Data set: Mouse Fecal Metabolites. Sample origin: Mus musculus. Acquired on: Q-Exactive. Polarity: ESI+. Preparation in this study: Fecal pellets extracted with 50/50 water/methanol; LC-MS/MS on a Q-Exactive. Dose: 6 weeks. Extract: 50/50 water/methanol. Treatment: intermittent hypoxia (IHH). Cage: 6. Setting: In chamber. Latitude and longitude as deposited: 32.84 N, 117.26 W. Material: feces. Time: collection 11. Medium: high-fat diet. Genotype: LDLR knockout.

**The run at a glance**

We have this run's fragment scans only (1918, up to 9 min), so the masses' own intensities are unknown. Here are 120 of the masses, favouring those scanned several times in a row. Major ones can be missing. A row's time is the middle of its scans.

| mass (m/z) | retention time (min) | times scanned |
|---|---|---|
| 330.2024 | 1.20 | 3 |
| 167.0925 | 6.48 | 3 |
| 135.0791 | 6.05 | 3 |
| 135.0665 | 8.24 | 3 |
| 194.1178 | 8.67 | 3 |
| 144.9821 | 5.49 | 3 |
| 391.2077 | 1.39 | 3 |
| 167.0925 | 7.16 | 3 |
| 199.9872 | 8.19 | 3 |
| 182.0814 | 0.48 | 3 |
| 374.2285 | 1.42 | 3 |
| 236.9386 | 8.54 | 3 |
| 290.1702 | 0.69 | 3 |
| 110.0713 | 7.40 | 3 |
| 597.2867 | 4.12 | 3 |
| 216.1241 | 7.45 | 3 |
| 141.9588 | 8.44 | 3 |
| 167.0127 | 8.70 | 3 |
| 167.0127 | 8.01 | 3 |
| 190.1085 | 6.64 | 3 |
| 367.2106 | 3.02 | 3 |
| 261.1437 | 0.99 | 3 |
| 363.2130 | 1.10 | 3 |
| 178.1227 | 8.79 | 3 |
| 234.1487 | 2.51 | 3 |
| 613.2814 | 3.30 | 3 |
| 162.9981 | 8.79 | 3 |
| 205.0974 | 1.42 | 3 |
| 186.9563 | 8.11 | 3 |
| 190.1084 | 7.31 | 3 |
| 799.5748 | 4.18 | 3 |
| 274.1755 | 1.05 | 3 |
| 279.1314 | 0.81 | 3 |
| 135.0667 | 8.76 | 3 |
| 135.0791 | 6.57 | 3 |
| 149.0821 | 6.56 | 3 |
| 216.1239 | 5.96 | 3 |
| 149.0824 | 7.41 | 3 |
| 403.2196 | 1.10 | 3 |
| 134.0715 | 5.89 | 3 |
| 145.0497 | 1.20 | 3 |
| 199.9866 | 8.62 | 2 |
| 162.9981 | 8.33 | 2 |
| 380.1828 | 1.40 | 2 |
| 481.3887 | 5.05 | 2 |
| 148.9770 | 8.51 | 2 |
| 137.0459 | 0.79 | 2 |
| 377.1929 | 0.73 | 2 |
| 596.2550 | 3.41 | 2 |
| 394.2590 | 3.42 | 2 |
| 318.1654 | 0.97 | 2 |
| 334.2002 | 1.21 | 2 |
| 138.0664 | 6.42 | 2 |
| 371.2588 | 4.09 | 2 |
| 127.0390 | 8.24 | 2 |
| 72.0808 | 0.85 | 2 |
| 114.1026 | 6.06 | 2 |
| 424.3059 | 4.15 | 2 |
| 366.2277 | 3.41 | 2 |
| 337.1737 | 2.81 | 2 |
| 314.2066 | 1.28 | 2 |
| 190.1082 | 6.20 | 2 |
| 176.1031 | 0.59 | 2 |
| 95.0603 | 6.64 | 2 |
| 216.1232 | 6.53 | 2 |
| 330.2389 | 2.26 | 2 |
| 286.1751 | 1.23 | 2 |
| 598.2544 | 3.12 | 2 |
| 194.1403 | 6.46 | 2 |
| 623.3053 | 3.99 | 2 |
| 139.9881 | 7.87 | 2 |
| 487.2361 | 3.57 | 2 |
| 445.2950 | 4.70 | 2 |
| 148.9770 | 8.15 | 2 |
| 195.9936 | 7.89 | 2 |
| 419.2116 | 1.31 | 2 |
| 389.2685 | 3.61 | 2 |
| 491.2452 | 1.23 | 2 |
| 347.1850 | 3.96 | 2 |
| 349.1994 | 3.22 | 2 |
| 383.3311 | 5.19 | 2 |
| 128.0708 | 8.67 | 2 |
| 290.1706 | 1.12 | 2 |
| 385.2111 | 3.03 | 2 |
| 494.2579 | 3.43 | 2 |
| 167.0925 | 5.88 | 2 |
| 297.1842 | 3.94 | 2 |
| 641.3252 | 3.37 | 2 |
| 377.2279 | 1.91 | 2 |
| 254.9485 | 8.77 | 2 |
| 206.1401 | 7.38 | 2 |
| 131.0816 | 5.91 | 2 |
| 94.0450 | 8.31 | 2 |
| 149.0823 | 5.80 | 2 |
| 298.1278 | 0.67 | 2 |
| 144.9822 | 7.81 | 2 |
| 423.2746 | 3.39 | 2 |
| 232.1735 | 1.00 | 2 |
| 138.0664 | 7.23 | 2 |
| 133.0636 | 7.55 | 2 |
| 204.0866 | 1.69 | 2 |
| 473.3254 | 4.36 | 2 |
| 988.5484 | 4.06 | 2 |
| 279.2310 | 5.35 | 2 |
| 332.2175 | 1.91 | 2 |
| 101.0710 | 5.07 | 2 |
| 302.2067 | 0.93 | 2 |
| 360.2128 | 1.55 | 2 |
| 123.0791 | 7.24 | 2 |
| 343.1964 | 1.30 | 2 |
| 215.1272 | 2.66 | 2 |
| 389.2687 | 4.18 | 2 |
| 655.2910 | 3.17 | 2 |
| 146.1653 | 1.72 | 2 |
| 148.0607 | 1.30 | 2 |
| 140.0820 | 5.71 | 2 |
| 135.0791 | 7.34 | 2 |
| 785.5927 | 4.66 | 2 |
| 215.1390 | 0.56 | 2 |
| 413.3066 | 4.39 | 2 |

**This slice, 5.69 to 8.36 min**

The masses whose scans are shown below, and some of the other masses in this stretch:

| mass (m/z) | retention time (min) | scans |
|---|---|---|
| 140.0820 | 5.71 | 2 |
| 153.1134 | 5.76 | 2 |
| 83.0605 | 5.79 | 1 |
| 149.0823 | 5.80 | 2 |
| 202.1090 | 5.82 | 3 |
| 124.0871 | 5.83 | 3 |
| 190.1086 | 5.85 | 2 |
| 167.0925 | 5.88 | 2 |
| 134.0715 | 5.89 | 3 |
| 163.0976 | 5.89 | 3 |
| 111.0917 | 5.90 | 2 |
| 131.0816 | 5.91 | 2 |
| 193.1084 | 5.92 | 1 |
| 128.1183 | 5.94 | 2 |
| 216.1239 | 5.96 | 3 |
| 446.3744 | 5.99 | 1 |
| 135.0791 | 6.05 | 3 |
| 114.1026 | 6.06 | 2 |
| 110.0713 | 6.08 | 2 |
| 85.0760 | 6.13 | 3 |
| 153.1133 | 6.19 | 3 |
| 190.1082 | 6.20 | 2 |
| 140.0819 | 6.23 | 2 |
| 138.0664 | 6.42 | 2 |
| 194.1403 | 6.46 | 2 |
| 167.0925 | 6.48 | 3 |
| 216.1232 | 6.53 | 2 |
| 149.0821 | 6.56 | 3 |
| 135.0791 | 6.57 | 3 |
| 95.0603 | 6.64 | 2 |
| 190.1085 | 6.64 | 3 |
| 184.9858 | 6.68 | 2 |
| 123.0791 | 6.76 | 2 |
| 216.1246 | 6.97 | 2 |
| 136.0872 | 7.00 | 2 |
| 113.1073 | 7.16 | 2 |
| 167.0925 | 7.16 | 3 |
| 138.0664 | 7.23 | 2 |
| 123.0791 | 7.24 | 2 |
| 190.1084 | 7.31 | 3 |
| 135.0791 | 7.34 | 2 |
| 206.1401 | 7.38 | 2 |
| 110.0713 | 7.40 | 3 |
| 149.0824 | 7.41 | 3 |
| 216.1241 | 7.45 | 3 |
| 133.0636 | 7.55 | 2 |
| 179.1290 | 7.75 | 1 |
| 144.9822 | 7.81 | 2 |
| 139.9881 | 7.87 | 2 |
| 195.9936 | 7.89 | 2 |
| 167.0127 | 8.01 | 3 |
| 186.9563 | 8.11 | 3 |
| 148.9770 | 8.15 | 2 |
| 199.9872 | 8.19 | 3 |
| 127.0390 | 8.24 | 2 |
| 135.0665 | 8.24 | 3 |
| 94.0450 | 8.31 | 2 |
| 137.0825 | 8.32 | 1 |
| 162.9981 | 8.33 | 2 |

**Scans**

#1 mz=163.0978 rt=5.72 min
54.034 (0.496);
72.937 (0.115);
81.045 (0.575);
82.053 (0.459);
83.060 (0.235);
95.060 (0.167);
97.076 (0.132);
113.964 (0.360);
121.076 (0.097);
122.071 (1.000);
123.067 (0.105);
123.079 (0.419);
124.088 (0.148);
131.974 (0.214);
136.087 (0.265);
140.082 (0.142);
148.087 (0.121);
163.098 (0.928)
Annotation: Composition C8H11N4+; not identified further. Confidence 1.00.
Assigned peaks: 163.098 precursor | 136.087 C7H10N3+ loss of HCN | 124.088 C6H10N3+ loss of C2HN | 123.079 C6H9N3+• | 123.067 C5H7N4+ loss of C3H4 | 122.071 C6H8N3+ loss of C2H3N | 121.076 C7H9N2+ loss of CH2N2 | 97.076 C5H9N2+ loss of C3H2N2 | 95.060 C5H7N2+ loss of C3H4N2 | 83.060 C4H7N2+ loss of C4H4N2 | 81.045 C4H5N2+ loss of C4H6N2 | 54.034 C3H4N+

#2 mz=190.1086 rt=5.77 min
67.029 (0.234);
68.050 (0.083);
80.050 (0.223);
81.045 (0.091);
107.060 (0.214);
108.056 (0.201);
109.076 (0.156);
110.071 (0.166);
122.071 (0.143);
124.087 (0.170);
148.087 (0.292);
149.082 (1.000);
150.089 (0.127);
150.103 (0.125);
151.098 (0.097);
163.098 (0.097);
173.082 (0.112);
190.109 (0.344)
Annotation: Composition C9H12N5+; not identified further. Confidence 0.99.
Assigned peaks: 190.109 precursor | 173.082 C9H9N4+ loss of NH3 | 163.098 C8H11N4+ loss of HCN | 151.098 C7H11N4+ loss of C2HN | 150.103 C8H12N3+ loss of CN2 | 150.089 C7H10N4+• | 149.082 C7H9N4+ loss of C2H3N | 148.087 C8H10N3+ loss of CH2N2 | 124.087 C6H10N3+ loss of C3H2N2 | 122.071 C6H8N3+ loss of C3H4N2 | 110.071 C5H8N3+ loss of C4H4N2 | 109.076 C6H9N2+ loss of C3H3N3 | 108.056 C5H6N3+ loss of C4H6N2 | 107.060 C6H7N2+ loss of C3H5N3 | 81.045 C4H5N2+ | 80.050 C5H6N+ | 68.050 C4H6N+ | 67.029 C3H3N2+

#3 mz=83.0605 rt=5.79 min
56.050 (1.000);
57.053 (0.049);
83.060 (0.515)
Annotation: Likely formula C4H6N2 ([M+H]+, ion C4H7N2+). Confidence 0.99.
Assigned peaks: 83.060 precursor | 56.050 C3H6N+ loss of HCN
Chance of each structure for C4H6N2 [M+H]+: Fomepizole, Cc1cn[nH]c1: 0.26 | 4-methylimidazole, Cc1cnc[nH]1: 0.07 | not listed: 0.67

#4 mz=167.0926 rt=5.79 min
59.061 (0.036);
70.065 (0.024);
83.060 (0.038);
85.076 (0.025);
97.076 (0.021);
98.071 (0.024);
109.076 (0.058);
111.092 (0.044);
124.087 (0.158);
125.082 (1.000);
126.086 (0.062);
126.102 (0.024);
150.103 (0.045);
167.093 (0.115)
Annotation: Likely formula C7H10N4O ([M+H]+, ion C7H11N4O+). Confidence 0.95.
Assigned peaks: 167.093 precursor | 125.082 C5H9N4+ loss of C2H2O | 124.087 C6H10N3+ loss of HNCO | 111.092 C6H11N2+ loss of CN2O | 109.076 C6H9N2+ loss of CH2N2O
Chance of each structure for C7H10N4O [M+H]+: CC(=O)Nc1nc(C)nc(C)n1 (in silico): 0.06 | CC(=O)Nc1nnc(C)c(C)n1 (in silico): 0.05 | N-[6-(methylamino)pyrimidin-4-yl]acetamide, CNc1cc(NC(C)=O)ncn1: 0.04 | not listed: 0.85

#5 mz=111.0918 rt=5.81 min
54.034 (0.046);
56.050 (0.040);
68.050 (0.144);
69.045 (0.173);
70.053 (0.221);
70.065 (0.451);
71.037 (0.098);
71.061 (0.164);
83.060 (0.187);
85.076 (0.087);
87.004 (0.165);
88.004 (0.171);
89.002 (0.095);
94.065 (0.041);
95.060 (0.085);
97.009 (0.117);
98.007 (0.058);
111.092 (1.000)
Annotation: Composition C6H11N2+; not identified further. Confidence 1.00.
Assigned peaks: 111.092 precursor | 95.060 C5H7N2+ loss of CH4 | 94.065 C6H8N+ loss of NH3 | 85.076 C4H9N2+ loss of C2H2 | 83.060 C4H7N2+ loss of C2H4 | 71.061 C3H7N2+ loss of C3H4 | 70.065 C4H8N+ loss of C2H3N | 69.045 C3H5N2+ loss of C3H6 | 68.050 C4H6N+ loss of C2H5N | 56.050 C3H6N+ loss of C3H5N | 54.034 C3H4N+ loss of C3H7N

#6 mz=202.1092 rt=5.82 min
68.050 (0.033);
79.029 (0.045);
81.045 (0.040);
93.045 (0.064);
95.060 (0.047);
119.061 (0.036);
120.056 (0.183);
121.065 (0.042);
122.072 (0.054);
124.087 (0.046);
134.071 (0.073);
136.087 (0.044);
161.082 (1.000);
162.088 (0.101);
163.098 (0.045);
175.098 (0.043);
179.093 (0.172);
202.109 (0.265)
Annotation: Composition C10H12N5+; not identified further. Confidence 0.99.
Assigned peaks: 202.109 precursor | 175.098 C9H11N4+ loss of HCN | 163.098 C8H11N4+ loss of C2HN | 161.082 C8H9N4+ loss of C2H3N | 136.087 C7H10N3+ loss of C3H2N2 | 134.071 C7H8N3+ loss of C3H4N2 | 124.087 C6H10N3+ loss of C4H2N2 | 122.072 C6H8N3+ loss of C4H4N2 | 120.056 C6H6N3+ loss of C4H6N2 | 95.060 C5H7N2+ | 93.045 C5H5N2+ | 79.029 C4H3N2+

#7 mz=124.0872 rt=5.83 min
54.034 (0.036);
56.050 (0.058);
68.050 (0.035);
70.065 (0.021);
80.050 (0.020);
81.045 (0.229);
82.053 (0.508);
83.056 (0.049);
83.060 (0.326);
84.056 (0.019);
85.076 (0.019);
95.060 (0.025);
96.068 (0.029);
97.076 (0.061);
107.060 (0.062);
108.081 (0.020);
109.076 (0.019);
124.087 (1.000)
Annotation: Composition C6H10N3+; not identified further. Confidence 1.00.
Assigned peaks: 124.087 precursor | 107.060 C6H7N2+ loss of NH3 | 97.076 C5H9N2+ loss of HCN | 95.060 C5H7N2+ loss of CH3N | 83.060 C4H7N2+ loss of C2H3N | 81.045 C4H5N2+ loss of C2H5N | 70.065 C4H8N+ loss of C2H2N2 | 68.050 C4H6N+ loss of C2H4N2 | 56.050 C3H6N+ loss of C3H4N2 | 54.034 C3H4N+ loss of C3H6N2

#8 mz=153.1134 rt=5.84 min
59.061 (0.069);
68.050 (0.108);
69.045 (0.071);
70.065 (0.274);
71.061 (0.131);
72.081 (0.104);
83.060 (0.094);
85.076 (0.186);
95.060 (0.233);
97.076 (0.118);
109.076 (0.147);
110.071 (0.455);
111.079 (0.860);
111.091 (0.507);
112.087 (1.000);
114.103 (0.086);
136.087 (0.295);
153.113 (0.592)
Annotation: Composition C7H13N4+; not identified further. Confidence 0.98.
Assigned peaks: 153.113 precursor | 136.087 C7H10N3+ loss of NH3 | 114.103 C5H12N3+ loss of C2HN | 112.087 C5H10N3+ loss of C2H3N | 111.091 C6H11N2+ loss of CH2N2 | 110.071 C5H8N3+ loss of C2H5N | 109.076 C6H9N2+ loss of CH4N2 | 97.076 C5H9N2+ loss of C2H4N2 | 95.060 C5H7N2+ loss of C2H6N2 | 85.076 C4H9N2+ loss of C3H4N2 | 83.060 C4H7N2+ loss of C3H6N2 | 72.081 C4H10N+ loss of C3H3N3 | 71.061 C3H7N2+ loss of C4H6N2 | 70.065 C4H8N+ loss of C3H5N3 | 69.045 C3H5N2+ loss of C4H8N2 | 68.050 C4H6N+ loss of C3H7N3 | 59.061 C2H7N2+ loss of C5H6N2

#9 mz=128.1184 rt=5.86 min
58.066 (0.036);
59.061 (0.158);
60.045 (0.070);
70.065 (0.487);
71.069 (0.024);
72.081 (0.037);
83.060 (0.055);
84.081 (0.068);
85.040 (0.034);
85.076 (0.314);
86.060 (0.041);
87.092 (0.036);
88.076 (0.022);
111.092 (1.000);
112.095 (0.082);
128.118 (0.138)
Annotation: Composition C6H14N3+; not identified further. Confidence 1.00.
Assigned peaks: 128.118 precursor | 111.092 C6H11N2+ loss of NH3 | 85.076 C4H9N2+ loss of C2H5N | 84.081 C5H10N+ loss of CH4N2 | 83.060 C4H7N2+ loss of C2H7N | 70.065 C4H8N+ loss of C2H6N2 | 59.061 C2H7N2+ loss of C4H7N
Chance of each structure for C6H13N3 [M+H]+: 2-(2-methyl-4,5-dihydroimidazol-1-yl)ethanamine, CC1=NCCN1CCN: 0.10 | not listed: 0.90

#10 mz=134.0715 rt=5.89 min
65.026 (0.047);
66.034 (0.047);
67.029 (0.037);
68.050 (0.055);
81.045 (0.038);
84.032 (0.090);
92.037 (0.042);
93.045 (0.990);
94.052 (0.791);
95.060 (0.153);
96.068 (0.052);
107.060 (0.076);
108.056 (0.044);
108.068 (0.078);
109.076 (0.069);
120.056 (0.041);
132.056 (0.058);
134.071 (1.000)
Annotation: Composition C7H8N3+; not identified further. Confidence 1.00.
Assigned peaks: 134.071 precursor | 120.056 C6H6N3+ loss of CH2 | 108.056 C5H6N3+ loss of C2H2 | 107.060 C6H7N2+ loss of HCN | 95.060 C5H7N2+ loss of C2HN | 94.052 C5H6N2+• | 93.045 C5H5N2+ loss of C2H3N | 68.050 C4H6N+ loss of C3H2N2 | 66.034 C4H4N+ loss of C3H4N2

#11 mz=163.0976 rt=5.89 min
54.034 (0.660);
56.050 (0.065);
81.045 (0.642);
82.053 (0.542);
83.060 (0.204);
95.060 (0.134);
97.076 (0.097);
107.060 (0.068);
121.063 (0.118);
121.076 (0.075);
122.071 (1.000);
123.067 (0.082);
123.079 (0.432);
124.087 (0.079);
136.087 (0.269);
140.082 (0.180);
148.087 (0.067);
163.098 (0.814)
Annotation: Composition C8H11N4+; not identified further. Confidence 1.00.
Assigned peaks: 163.098 precursor | 136.087 C7H10N3+ loss of HCN | 124.087 C6H10N3+ loss of C2HN | 123.079 C6H9N3+• | 123.067 C5H7N4+ loss of C3H4 | 122.071 C6H8N3+ loss of C2H3N | 121.076 C7H9N2+ loss of CH2N2 | 121.063 C6H7N3+• | 107.060 C6H7N2+ loss of C2H4N2 | 97.076 C5H9N2+ loss of C3H2N2 | 95.060 C5H7N2+ loss of C3H4N2 | 83.060 C4H7N2+ loss of C4H4N2 | 81.045 C4H5N2+ loss of C4H6N2 | 56.050 C3H6N+ | 54.034 C3H4N+

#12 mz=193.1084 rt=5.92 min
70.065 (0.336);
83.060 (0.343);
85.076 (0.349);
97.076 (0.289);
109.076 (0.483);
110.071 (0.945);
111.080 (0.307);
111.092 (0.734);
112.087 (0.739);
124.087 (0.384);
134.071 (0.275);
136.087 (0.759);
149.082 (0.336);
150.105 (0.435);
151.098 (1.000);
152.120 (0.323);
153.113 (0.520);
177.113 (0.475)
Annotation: Composition C9H13N4O+; not identified further. This ion alone may not settle the call. Confidence 0.97.
Assigned peaks: 151.098 C7H11N4+ loss of C2H2O | 149.082 C7H9N4+ loss of C2H4O | 136.087 C7H10N3+ loss of C2H3NO | 134.071 C7H8N3+ loss of C2H5NO | 124.087 C6H10N3+ loss of C3H3NO | 112.087 C5H10N3+ loss of C4H3NO | 111.092 C6H11N2+ loss of C3H2N2O | 111.080 C7H11O+ loss of C2H2N4 | 110.071 C5H8N3+ loss of C4H5NO | 109.076 C6H9N2+ loss of C3H4N2O | 97.076 C5H9N2+ loss of C4H4N2O | 85.076 C4H9N2+ | 83.060 C4H7N2+ | 70.065 C4H8N+

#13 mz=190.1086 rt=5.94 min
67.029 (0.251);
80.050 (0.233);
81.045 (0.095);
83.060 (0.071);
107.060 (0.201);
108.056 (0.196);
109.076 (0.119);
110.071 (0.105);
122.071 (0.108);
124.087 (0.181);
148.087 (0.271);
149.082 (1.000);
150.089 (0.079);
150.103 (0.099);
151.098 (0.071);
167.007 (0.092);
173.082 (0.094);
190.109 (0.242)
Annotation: Composition C9H12N5+; not identified further. Confidence 0.99.
Assigned peaks: 190.109 precursor | 173.082 C9H9N4+ loss of NH3 | 151.098 C7H11N4+ loss of C2HN | 150.103 C8H12N3+ loss of CN2 | 149.082 C7H9N4+ loss of C2H3N | 148.087 C8H10N3+ loss of CH2N2 | 124.087 C6H10N3+ loss of C3H2N2 | 122.071 C6H8N3+ loss of C3H4N2 | 110.071 C5H8N3+ loss of C4H4N2 | 109.076 C6H9N2+ loss of C3H3N3 | 108.056 C5H6N3+ loss of C4H6N2 | 107.060 C6H7N2+ loss of C3H5N3 | 83.060 C4H7N2+ | 81.045 C4H5N2+ | 80.050 C5H6N+ | 67.029 C3H3N2+

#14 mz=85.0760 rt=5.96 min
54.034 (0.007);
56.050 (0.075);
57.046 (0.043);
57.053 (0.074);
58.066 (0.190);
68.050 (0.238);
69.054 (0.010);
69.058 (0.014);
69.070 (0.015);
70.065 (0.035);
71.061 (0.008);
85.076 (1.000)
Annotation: Composition C4H9N2+; not identified further. Confidence 0.92.
Assigned peaks: 85.076 precursor | 68.050 C4H6N+ loss of NH3 | 58.066 C3H8N+ loss of HCN | 57.046 C2H5N2+ loss of C2H4 | 56.050 C3H6N+ loss of CH3N

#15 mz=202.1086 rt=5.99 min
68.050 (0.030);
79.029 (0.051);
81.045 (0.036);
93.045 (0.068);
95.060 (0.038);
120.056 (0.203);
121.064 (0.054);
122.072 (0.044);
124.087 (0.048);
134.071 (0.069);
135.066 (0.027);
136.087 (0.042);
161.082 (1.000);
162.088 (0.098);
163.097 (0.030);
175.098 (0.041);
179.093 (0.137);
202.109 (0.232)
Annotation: Composition C10H12N5+; not identified further. Confidence 0.99.
Assigned peaks: 202.109 precursor | 175.098 C9H11N4+ loss of HCN | 161.082 C8H9N4+ loss of C2H3N | 136.087 C7H10N3+ loss of C3H2N2 | 134.071 C7H8N3+ loss of C3H4N2 | 124.087 C6H10N3+ loss of C4H2N2 | 122.072 C6H8N3+ loss of C4H4N2 | 120.056 C6H6N3+ loss of C4H6N2 | 93.045 C5H5N2+ | 79.029 C4H3N2+

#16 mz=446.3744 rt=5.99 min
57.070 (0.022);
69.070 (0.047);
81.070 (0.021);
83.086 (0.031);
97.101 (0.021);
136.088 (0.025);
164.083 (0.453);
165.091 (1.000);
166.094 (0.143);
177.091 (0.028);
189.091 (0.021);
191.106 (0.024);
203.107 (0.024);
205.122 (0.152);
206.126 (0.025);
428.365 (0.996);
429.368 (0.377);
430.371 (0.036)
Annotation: Formula C27H47N3O2 ([M+H]+), rings plus double bonds: 6. No structure assigned.
Assigned peaks: 428.365 C27H46N3O+ loss of H2O | 205.122 C13H17O2+ | 165.091 C10H13O2+ | 164.083 C10H12O2+• | 69.070 C5H9+

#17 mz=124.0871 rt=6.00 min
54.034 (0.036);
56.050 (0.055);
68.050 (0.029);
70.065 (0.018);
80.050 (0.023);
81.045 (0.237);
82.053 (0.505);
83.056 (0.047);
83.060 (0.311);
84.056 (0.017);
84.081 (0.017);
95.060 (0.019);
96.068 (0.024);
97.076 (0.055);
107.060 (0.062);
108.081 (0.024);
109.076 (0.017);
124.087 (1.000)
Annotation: Composition C6H10N3+; not identified further. Confidence 1.00.
Assigned peaks: 124.087 precursor | 107.060 C6H7N2+ loss of NH3 | 97.076 C5H9N2+ loss of HCN | 83.060 C4H7N2+ loss of C2H3N | 81.045 C4H5N2+ loss of C2H5N | 80.050 C5H6N+ loss of CH4N2 | 68.050 C4H6N+ loss of C2H4N2 | 56.050 C3H6N+ loss of C3H4N2 | 54.034 C3H4N+ loss of C3H6N2

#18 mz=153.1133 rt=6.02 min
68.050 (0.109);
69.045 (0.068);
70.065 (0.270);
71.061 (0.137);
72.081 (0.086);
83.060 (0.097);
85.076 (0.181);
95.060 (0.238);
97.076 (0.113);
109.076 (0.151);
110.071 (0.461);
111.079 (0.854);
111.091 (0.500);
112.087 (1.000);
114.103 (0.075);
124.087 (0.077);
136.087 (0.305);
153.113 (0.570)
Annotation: Composition C7H13N4+; not identified further. Confidence 0.98.
Assigned peaks: 153.113 precursor | 136.087 C7H10N3+ loss of NH3 | 124.087 C6H10N3+ loss of CH3N | 114.103 C5H12N3+ loss of C2HN | 112.087 C5H10N3+ loss of C2H3N | 111.091 C6H11N2+ loss of CH2N2 | 110.071 C5H8N3+ loss of C2H5N | 109.076 C6H9N2+ loss of CH4N2 | 97.076 C5H9N2+ loss of C2H4N2 | 95.060 C5H7N2+ loss of C2H6N2 | 85.076 C4H9N2+ loss of C3H4N2 | 83.060 C4H7N2+ loss of C3H6N2 | 72.081 C4H10N+ loss of C3H3N3 | 71.061 C3H7N2+ loss of C4H6N2 | 70.065 C4H8N+ loss of C3H5N3 | 69.045 C3H5N2+ loss of C4H8N2 | 68.050 C4H6N+ loss of C3H7N3

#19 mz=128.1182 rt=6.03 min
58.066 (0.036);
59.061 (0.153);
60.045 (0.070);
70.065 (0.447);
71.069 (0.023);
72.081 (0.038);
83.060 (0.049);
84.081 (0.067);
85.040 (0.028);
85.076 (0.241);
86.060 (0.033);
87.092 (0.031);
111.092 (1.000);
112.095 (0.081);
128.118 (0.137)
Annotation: Composition C6H14N3+; not identified further. Confidence 1.00.
Assigned peaks: 128.118 precursor | 111.092 C6H11N2+ loss of NH3 | 85.076 C4H9N2+ loss of C2H5N | 84.081 C5H10N+ loss of CH4N2 | 83.060 C4H7N2+ loss of C2H7N | 70.065 C4H8N+ loss of C2H6N2 | 59.061 C2H7N2+ loss of C4H7N
Chance of each structure for C6H13N3 [M+H]+: 2-(2-methyl-4,5-dihydroimidazol-1-yl)ethanamine, CC1=NCCN1CCN: 0.10 | not listed: 0.90

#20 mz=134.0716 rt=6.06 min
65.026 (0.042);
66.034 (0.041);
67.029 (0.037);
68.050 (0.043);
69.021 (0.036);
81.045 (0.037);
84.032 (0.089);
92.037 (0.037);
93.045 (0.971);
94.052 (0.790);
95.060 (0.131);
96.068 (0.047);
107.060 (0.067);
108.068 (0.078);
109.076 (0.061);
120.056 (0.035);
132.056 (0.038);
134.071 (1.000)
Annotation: Composition C7H8N3+; not identified further. Confidence 1.00.
Assigned peaks: 134.071 precursor | 107.060 C6H7N2+ loss of HCN | 95.060 C5H7N2+ loss of C2HN | 94.052 C5H6N2+• | 93.045 C5H5N2+ loss of C2H3N | 68.050 C4H6N+ loss of C3H2N2 | 66.034 C4H4N+ loss of C3H4N2

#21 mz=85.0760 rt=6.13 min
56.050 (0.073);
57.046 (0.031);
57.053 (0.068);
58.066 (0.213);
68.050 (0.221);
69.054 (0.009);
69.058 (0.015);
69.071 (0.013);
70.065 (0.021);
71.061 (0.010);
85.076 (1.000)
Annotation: Composition C4H9N2+; not identified further. Confidence 0.92.
Assigned peaks: 85.076 precursor | 71.061 C3H7N2+ loss of CH2 | 68.050 C4H6N+ loss of NH3 | 58.066 C3H8N+ loss of HCN | 57.046 C2H5N2+ loss of C2H4 | 56.050 C3H6N+ loss of CH3N

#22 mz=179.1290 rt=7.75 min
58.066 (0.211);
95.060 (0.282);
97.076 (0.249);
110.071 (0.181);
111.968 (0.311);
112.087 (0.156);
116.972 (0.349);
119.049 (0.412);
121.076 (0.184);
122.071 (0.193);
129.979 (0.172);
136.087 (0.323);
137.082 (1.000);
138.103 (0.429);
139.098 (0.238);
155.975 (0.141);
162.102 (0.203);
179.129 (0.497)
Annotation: Composition C9H15N4+; not identified further. Confidence 1.00.
Assigned peaks: 179.129 precursor | 162.102 C9H12N3+ loss of NH3 | 139.098 C6H11N4+ loss of C3H4 | 138.103 C7H12N3+ loss of C2H3N | 137.082 C6H9N4+ loss of C3H6 | 136.087 C7H10N3+ loss of C2H5N | 122.071 C6H8N3+ loss of C3H7N | 121.076 C7H9N2+ loss of C2H6N2 | 112.087 C5H10N3+ loss of C4H5N | 110.071 C5H8N3+ loss of C4H7N | 97.076 C5H9N2+ loss of C4H6N2 | 95.060 C5H7N2+ loss of C4H8N2 | 58.066 C3H8N+

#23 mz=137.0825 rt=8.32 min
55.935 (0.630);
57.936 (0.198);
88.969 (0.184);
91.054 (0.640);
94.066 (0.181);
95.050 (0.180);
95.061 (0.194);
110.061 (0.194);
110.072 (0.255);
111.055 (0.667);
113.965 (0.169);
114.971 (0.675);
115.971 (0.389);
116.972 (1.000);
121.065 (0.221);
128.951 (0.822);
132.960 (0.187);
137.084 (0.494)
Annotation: Best ion formula, uncertain: C6H9N4+. The call may need more than this one scan. Much of the strong signal is not assigned to this ion.

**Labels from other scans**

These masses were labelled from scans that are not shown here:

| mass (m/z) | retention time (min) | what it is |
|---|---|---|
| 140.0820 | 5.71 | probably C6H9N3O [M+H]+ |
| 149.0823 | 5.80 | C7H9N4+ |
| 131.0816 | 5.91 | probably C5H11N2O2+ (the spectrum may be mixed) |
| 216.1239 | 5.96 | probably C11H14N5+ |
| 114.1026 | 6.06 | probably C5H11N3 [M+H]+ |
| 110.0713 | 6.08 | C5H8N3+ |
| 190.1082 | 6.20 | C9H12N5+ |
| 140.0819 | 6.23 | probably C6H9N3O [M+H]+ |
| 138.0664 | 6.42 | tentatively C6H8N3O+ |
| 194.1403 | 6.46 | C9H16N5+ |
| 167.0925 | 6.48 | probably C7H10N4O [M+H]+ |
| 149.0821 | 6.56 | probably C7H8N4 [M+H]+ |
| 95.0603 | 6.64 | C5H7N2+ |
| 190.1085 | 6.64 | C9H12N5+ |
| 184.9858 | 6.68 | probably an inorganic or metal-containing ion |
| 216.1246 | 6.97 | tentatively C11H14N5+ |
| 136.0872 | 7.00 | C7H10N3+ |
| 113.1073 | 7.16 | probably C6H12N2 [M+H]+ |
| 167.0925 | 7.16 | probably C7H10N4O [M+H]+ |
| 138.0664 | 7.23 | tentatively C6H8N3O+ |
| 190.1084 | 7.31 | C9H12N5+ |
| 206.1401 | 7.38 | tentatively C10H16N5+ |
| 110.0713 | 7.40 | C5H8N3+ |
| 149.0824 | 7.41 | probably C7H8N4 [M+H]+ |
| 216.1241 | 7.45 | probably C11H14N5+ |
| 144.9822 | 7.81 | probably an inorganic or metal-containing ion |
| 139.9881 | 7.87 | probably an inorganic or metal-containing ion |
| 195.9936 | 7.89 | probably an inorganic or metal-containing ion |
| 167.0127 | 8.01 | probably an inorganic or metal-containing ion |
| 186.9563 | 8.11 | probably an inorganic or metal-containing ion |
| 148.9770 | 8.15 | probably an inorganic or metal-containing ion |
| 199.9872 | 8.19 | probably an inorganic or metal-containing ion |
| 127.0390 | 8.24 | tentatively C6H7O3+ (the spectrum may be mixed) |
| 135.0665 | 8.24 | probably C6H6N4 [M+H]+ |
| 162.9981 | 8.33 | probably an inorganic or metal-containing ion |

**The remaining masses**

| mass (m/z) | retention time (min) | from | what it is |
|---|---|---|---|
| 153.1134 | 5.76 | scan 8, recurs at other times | C7H13N4+ (perhaps background, or a peak's tail) |
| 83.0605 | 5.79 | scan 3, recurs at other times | probably C4H6N2 [M+H]+ (perhaps background, or a peak's tail) |
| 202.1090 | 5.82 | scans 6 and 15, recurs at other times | C10H12N5+ (perhaps background, or a peak's tail) |
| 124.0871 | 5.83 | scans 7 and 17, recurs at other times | C6H10N3+ (perhaps background, or a peak's tail) |
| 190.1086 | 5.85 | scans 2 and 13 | C9H12N5+ |
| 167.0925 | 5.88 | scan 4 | probably C7H10N4O [M+H]+ |
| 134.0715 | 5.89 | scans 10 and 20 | C7H8N3+ |
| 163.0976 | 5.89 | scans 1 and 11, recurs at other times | C8H11N4+ (perhaps background, or a peak's tail) |
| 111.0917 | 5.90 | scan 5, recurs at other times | C6H11N2+ (perhaps background, or a peak's tail) |
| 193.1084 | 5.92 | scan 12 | probably C9H13N4O+ |
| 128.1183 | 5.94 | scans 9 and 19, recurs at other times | C6H14N3+ (perhaps background, or a peak's tail) |
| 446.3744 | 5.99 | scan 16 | probably C27H47N3O2 [M+H]+ |
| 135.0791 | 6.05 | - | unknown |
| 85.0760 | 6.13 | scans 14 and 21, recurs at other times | C4H9N2+ (perhaps background, or a peak's tail) |
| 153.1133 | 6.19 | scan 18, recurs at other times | C7H13N4+ (perhaps background, or a peak's tail) |
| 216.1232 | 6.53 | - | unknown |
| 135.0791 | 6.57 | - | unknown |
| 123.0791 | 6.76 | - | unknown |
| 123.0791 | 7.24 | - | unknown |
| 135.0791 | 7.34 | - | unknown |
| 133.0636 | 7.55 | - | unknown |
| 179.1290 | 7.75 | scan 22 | C9H15N4+ |
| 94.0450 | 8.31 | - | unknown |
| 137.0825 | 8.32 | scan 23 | tentatively C6H9N4+ (the spectrum may be mixed) |